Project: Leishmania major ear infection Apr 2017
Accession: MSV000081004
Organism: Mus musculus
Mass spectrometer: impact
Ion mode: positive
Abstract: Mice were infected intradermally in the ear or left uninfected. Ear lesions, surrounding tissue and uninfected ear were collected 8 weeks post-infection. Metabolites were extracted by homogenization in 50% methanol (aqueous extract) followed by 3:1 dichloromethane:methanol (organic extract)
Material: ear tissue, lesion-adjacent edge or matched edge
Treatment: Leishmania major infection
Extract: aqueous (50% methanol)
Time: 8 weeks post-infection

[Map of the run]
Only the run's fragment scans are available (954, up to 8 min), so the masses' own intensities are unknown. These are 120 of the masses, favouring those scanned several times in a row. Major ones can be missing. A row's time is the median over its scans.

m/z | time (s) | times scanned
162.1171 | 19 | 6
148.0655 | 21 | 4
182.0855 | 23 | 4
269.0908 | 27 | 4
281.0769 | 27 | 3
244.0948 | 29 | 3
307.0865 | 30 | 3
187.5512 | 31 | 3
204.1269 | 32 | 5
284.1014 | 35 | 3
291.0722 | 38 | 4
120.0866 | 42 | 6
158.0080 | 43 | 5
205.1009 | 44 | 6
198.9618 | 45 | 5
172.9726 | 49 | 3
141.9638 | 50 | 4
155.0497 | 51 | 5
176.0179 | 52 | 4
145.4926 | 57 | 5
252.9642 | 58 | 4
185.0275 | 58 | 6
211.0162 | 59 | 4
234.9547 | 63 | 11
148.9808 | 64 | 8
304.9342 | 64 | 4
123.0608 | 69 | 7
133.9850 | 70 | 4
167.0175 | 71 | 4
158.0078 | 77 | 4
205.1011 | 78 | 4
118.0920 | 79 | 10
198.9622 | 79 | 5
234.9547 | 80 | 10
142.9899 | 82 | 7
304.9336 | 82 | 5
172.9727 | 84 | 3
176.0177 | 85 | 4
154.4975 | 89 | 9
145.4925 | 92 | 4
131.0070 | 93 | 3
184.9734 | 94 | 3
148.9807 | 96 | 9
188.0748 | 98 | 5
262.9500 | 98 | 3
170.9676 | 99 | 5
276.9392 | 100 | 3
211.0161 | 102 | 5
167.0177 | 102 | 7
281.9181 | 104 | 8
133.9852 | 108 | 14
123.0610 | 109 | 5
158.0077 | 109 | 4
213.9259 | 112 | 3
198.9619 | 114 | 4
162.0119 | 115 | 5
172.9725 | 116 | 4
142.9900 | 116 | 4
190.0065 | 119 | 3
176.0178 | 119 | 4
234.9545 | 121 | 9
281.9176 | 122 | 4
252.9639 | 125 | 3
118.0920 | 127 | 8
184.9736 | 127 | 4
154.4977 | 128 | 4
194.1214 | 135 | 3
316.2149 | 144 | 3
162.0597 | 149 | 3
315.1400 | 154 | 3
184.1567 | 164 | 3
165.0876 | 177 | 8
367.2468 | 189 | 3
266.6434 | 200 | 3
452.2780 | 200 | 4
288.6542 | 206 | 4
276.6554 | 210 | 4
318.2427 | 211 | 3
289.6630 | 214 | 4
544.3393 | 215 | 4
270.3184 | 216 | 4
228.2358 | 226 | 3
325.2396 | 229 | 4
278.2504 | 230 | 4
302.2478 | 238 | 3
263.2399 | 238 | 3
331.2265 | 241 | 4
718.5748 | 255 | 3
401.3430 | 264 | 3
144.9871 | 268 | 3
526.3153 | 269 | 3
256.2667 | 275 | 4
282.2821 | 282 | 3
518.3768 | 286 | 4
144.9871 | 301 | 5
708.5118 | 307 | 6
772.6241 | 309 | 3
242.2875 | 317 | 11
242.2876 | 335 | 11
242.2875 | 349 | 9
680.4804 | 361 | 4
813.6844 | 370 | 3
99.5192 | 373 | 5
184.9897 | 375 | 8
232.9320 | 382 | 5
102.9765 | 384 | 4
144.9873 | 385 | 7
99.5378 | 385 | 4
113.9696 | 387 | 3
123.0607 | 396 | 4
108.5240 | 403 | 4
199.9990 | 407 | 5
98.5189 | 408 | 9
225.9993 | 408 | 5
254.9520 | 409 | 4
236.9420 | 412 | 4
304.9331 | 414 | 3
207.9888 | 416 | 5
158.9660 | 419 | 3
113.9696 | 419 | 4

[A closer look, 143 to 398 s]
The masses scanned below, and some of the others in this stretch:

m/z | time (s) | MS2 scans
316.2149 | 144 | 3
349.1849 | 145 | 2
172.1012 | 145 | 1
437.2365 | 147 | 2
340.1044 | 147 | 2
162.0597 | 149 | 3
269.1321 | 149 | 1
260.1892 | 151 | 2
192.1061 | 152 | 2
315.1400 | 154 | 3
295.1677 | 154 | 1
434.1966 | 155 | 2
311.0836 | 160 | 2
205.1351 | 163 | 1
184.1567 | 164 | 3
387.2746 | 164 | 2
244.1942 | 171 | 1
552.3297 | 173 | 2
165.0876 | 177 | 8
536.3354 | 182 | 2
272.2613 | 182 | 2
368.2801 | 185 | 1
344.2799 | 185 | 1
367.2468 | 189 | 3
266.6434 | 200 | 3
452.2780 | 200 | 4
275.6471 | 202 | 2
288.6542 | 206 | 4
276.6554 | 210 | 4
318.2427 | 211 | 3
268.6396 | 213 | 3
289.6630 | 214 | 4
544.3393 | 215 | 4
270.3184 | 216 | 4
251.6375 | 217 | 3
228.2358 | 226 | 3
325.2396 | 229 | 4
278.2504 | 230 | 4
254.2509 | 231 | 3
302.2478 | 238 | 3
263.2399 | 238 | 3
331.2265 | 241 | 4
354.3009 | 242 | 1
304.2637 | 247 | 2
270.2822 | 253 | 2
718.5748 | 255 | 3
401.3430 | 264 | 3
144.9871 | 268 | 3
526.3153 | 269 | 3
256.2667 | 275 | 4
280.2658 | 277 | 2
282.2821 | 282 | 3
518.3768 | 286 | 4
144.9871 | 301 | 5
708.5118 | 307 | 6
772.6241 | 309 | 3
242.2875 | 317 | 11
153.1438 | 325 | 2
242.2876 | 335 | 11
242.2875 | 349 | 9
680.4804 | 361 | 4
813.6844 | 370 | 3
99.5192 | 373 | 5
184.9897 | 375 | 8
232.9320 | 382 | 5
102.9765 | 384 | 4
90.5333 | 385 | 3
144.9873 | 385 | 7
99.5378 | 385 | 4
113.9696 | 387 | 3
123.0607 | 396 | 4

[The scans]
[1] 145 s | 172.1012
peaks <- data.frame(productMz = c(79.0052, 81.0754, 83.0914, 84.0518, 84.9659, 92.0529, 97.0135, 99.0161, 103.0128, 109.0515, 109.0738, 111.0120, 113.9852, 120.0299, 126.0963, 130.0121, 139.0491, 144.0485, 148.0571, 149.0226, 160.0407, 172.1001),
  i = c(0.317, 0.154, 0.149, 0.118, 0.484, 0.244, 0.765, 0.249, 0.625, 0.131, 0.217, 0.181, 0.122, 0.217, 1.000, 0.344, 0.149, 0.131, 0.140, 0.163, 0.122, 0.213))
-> Neutral losses: CH2O2 to 126.0963.

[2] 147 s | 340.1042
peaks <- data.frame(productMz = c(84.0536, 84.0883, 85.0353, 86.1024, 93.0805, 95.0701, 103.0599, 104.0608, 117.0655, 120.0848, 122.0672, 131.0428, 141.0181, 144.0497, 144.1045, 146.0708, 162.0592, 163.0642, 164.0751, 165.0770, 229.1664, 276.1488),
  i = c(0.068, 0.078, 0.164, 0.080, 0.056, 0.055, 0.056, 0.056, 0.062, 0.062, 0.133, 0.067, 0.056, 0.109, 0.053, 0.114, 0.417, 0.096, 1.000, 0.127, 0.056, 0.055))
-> Tentative composition C15H18NO8+.

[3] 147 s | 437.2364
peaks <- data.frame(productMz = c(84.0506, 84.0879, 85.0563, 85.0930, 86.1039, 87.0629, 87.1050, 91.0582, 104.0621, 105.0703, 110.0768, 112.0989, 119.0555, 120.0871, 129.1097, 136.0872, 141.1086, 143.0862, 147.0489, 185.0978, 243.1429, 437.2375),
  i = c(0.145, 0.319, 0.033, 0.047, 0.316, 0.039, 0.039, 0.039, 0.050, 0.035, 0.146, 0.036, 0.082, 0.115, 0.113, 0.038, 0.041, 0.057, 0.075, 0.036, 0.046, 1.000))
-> No annotation.

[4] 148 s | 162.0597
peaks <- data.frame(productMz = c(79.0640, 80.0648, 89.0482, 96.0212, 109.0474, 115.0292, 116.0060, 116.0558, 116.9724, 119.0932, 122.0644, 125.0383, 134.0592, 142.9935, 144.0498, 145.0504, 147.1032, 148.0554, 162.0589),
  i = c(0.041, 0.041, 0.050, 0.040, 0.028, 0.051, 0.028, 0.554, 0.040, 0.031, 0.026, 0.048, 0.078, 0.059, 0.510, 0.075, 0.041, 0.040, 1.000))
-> The ion is C6H12NO2S+. This scan alone may not settle the call.

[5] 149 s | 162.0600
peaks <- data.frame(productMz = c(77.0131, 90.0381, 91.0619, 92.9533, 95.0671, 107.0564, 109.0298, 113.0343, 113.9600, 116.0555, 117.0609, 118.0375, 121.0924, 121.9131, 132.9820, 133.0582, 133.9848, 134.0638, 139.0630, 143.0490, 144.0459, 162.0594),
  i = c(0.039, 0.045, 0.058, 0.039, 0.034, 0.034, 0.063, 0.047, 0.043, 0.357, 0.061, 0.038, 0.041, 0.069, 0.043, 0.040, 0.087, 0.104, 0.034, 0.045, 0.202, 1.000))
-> Neutral losses: CH2O2 to 116.0555.

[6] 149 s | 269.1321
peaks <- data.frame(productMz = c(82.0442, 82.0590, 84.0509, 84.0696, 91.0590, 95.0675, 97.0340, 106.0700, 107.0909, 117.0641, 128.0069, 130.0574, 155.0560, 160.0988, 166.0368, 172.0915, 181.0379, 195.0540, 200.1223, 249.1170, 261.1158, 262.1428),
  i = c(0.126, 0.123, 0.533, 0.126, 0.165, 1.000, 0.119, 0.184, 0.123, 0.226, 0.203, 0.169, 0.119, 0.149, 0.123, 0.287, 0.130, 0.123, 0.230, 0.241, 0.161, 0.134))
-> No confident match or formula.

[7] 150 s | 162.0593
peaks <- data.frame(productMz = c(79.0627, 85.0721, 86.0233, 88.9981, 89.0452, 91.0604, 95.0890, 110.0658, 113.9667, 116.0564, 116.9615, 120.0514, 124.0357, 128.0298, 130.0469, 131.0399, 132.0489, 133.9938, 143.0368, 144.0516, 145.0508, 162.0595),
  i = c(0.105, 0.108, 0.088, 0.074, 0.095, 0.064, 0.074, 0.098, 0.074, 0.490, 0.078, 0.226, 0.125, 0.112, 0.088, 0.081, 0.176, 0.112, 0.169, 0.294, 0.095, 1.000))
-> The ion is C6H12NO2S+. This scan alone may not settle the call.

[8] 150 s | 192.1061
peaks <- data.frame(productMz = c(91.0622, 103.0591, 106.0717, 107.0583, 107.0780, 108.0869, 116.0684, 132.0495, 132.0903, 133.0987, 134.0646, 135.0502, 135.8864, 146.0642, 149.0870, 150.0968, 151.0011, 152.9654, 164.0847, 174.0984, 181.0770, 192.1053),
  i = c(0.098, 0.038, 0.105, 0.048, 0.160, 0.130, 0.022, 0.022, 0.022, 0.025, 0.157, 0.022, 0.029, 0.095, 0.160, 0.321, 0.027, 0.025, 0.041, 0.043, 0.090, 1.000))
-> Neutral losses: C2H2O to 150.0968, C2H6O to 146.0642.

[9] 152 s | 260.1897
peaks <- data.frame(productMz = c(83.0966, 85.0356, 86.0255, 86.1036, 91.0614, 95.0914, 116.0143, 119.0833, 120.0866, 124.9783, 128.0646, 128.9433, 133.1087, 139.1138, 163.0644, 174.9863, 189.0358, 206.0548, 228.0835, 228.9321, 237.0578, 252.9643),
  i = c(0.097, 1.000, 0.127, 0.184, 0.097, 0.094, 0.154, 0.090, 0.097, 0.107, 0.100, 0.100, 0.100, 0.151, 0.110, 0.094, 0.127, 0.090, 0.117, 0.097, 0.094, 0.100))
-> Not annotated.

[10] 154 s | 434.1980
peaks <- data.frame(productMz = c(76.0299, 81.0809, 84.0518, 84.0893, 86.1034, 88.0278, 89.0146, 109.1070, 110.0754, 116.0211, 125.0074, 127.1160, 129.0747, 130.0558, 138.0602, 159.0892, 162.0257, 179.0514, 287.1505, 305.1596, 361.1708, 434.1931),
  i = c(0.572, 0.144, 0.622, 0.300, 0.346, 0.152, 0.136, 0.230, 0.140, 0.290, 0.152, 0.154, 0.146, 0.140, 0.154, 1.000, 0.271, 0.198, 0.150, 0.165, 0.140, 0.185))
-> Neutral losses: C5H7NO3 to 305.1596.

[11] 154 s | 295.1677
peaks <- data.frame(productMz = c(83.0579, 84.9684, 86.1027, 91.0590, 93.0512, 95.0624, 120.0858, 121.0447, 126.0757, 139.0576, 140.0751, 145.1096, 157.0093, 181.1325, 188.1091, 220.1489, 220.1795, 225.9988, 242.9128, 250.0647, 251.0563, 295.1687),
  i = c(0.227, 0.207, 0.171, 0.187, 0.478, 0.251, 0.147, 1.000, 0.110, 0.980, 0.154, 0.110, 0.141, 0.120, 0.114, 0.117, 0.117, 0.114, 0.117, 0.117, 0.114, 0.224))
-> Tentative composition C15H23N2O4+. This spectrum alone may not be enough to confirm it. Some main peaks are unassigned, so the spectrum may be mixed.

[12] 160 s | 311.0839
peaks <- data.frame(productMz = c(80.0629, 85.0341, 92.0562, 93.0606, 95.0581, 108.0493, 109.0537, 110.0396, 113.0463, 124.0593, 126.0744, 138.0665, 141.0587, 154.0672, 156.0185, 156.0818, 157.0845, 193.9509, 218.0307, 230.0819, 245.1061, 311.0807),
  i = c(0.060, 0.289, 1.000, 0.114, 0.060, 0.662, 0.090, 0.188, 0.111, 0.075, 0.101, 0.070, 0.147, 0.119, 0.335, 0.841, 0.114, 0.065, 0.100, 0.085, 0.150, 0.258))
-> Likely Sulfadimethoxine, COc1cc(NS(=O)(=O)c2ccc(N)cc2)nc(OC)n1 (C12H14N4O4S, [M+H]+). Estimated probability 0.76. Class: Benzene and substituted derivatives.
Candidates for C12H14N4O4S [M+H]+, with the chance of each: 0.76 Sulfadimethoxine, COc1cc(NS(=O)(=O)c2ccc(N)cc2)nc(OC)n1 | 0.08 Sulfadoxine, COc1ncnc(NS(=O)(=O)c2ccc(N)cc2)c1OC | 0.07 sulphamoprine, COc1cc(OC)nc(NS(=O)(=O)c2ccc(N)cc2)n1 | 0.09 other
Assigned peaks: 108.0493 = C3H10NOS+ | 138.0665 = C6H8N3O+ | 154.0672 = C11H8N+ | 156.0818 = C11H10N+ | 245.1061 = C12H13N4O2+ | 311.0807 = C12H15N4O4S+ (precursor)

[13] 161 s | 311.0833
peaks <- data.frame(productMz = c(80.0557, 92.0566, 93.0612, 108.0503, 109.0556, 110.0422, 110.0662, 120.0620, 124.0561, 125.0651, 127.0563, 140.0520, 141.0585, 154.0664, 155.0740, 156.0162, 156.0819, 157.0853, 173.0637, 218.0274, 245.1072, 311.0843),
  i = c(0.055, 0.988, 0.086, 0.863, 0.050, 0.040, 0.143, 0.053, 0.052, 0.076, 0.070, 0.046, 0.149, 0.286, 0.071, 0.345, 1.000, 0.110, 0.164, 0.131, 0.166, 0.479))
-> Likely Sulfadimethoxine, COc1cc(NS(=O)(=O)c2ccc(N)cc2)nc(OC)n1 (C12H14N4O4S, [M+H]+).

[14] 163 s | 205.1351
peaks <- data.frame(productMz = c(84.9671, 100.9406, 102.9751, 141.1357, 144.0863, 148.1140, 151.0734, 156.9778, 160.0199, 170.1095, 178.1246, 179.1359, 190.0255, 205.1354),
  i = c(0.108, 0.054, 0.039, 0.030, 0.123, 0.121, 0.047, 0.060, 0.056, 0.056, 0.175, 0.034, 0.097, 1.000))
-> Neutral losses: HCN to 178.1246.

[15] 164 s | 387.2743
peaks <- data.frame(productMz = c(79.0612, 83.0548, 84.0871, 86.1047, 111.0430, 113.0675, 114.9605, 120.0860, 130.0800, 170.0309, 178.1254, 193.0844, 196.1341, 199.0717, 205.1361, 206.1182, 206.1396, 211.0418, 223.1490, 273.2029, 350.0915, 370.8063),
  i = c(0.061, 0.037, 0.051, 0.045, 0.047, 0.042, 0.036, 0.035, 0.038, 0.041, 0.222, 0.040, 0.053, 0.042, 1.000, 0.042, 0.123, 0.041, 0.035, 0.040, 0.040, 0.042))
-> The ion is C20H36N4NaO2+. This scan alone may not settle the call. Estimated probability 0.96.
Assigned peaks: 111.0430 = C4H8NaO2+ | 196.1341 = C11H18NO2+ | 205.1361 = C12H17N2O+ | 206.1182 = C12H16NO2+

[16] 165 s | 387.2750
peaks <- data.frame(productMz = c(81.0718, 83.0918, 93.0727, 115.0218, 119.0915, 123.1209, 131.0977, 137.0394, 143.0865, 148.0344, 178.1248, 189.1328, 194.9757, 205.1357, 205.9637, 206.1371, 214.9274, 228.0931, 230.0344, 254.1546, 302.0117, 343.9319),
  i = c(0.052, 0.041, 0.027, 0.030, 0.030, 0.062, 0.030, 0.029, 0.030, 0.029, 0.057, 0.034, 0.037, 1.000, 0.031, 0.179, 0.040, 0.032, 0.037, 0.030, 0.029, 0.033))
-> Tentative composition C20H36N4NaO2+. This scan alone may not settle the call. Estimated probability 0.75.
Assigned peaks: 178.1248 = C11H16NO+ | 205.1357 = C12H17N2O+

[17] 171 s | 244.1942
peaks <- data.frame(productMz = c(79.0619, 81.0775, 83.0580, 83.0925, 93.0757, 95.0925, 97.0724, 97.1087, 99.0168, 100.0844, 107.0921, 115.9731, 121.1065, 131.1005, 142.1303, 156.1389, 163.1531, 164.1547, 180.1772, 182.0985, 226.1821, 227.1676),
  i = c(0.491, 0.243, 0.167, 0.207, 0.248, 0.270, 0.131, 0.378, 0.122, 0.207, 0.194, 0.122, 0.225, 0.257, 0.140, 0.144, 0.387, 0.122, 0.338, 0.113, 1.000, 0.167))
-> Neutral losses: NH3 to 227.1676.

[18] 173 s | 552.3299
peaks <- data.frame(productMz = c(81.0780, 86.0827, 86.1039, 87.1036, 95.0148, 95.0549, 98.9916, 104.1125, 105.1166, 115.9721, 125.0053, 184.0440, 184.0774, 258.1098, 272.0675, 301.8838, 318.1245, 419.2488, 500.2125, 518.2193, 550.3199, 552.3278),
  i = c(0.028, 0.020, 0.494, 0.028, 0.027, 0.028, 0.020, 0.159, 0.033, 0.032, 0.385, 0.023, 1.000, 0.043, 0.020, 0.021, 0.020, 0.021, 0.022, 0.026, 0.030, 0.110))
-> The ion is C26H51NO9P+.

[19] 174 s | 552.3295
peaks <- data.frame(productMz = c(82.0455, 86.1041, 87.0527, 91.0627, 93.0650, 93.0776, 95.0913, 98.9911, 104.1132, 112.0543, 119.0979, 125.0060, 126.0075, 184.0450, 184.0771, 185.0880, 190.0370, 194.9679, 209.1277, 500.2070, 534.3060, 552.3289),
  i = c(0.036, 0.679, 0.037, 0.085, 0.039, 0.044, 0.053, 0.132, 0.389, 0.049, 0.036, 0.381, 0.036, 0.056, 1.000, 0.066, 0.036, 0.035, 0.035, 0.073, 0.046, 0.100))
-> Tentative composition C26H51NO9P+. Some main peaks are unassigned, so the spectrum may be mixed.

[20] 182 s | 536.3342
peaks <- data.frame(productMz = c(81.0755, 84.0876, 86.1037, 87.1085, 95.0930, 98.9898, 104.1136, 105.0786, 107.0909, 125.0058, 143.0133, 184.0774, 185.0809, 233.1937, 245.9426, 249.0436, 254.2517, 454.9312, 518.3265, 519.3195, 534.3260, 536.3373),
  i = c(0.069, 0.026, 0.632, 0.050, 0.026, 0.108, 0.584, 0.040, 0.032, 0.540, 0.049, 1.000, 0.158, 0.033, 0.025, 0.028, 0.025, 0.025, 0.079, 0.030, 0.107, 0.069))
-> Tentative composition C26H51NO8P+. This scan alone may not settle the call. Some main peaks are unassigned, so the spectrum may be mixed.

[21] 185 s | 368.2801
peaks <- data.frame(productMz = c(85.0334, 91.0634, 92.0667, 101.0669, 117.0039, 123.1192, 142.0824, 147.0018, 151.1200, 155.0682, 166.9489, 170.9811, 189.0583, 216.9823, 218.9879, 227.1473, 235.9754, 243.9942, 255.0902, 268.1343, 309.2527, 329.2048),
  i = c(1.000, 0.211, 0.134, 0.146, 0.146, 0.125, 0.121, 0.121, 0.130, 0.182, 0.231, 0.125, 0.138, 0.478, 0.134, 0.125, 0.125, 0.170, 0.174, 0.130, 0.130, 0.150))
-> Tentative composition C21H38NO4+. Some main peaks are unassigned, so the spectrum may be mixed.

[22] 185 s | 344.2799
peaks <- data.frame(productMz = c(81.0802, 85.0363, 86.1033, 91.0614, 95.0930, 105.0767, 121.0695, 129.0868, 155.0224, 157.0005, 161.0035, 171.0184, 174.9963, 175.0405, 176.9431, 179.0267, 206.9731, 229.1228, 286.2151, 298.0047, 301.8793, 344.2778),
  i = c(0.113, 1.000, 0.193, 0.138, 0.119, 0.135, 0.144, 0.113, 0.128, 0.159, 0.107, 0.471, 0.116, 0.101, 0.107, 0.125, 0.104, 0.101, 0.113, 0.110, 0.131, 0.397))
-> Tentative composition C19H38NO4+. This scan alone may not settle the call. Some main peaks are unassigned, so the spectrum may be mixed.

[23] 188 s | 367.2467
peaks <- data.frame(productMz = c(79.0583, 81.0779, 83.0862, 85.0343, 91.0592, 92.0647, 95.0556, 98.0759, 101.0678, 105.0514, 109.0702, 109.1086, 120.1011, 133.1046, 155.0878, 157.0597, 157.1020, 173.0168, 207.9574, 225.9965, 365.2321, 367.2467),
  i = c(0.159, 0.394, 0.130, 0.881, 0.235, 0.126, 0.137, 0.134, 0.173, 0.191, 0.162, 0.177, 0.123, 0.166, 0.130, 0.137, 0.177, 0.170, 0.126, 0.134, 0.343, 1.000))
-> Unassigned.

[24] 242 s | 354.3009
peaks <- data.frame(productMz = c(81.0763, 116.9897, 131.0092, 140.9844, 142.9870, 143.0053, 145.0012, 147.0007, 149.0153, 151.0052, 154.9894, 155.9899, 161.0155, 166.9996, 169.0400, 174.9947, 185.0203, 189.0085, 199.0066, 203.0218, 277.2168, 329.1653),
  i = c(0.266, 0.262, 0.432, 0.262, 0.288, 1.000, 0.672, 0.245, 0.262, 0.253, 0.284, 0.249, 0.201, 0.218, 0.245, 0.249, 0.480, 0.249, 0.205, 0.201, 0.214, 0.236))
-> Tentative composition C21H40NO3+. Some main peaks are unassigned, so the spectrum may be mixed.

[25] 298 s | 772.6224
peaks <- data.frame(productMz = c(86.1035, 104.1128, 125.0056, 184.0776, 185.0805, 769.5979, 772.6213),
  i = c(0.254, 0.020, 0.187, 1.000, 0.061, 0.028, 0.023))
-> Ion C44H87NO7P+, likely [M+H]+ of C44H86NO7P; structure open. Estimated probability 0.91. Class: Glycerophospholipids. This scan alone may not settle the call.
Assigned peaks: 184.0776 = C12H10NO+ | 772.6213 = C44H87NO7P+ (precursor)

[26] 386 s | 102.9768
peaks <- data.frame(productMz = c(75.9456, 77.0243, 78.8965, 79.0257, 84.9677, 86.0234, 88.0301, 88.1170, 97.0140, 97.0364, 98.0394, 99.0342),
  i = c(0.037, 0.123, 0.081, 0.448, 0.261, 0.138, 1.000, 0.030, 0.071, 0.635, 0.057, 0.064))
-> Neutral losses: H2O to 84.9677.

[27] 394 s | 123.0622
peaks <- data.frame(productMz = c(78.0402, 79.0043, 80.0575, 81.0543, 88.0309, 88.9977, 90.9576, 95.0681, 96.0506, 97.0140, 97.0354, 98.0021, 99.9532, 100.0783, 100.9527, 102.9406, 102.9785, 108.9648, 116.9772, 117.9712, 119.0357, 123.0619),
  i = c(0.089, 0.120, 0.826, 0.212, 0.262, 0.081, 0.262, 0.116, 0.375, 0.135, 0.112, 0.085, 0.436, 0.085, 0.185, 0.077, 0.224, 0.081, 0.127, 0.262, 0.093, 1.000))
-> Neutral losses: CO to 95.0681, HNCO to 80.0575, CH3NO to 78.0402.

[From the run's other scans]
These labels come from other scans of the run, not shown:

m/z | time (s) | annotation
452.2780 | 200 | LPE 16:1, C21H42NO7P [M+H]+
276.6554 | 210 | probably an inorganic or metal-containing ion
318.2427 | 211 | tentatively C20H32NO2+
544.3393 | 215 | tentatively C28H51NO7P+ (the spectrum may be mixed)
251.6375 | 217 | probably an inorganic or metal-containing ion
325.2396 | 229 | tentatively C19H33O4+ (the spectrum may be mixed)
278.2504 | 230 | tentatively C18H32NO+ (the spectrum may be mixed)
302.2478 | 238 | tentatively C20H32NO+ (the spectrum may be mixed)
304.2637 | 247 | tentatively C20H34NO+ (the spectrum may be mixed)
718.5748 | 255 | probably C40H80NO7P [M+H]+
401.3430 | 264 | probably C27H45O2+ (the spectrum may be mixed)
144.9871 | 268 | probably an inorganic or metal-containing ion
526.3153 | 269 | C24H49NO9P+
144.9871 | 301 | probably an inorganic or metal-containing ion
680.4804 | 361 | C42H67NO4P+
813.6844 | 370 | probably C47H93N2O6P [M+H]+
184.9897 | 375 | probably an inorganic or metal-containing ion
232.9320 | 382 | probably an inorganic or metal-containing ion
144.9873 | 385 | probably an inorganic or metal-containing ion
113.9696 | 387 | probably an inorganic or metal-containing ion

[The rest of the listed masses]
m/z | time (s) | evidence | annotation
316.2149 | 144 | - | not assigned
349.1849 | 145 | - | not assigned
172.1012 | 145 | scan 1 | not assigned
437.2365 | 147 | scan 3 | not assigned
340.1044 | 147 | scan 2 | tentatively C15H18NO8+
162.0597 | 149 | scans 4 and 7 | probably C6H12NO2S+
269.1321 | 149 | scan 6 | not assigned
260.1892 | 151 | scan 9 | not assigned
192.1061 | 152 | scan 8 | not assigned
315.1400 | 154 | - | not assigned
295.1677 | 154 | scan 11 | tentatively C15H23N2O4+ (the spectrum may be mixed)
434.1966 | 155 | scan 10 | not assigned
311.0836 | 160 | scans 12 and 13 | likely Sulfadimethoxine, C12H14N4O4S [M+H]+, often an added standard
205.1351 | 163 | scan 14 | not assigned
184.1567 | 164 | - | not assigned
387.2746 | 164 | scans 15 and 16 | probably C20H36N4NaO2+
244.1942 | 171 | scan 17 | not assigned
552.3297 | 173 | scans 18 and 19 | probably C26H51NO9P+
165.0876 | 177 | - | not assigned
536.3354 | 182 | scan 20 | tentatively C26H51NO8P+ (the spectrum may be mixed)
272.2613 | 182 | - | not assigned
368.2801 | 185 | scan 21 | tentatively C21H38NO4+ (the spectrum may be mixed)
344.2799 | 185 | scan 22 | tentatively C19H38NO4+ (the spectrum may be mixed)
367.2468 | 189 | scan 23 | not assigned
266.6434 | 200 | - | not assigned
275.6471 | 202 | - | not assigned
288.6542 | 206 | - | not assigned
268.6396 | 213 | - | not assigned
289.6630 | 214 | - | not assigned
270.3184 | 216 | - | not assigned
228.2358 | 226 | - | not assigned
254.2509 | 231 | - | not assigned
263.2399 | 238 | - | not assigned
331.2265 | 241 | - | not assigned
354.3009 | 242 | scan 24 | tentatively C21H40NO3+ (the spectrum may be mixed)
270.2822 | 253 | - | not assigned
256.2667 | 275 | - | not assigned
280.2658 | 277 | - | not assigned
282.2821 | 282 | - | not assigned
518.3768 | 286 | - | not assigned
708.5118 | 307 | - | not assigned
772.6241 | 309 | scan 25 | probably C44H86NO7P [M+H]+
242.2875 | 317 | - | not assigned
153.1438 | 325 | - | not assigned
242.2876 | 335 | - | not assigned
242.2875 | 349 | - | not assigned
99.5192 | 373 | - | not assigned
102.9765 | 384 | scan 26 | not assigned
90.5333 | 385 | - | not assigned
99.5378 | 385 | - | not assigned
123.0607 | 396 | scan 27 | not assigned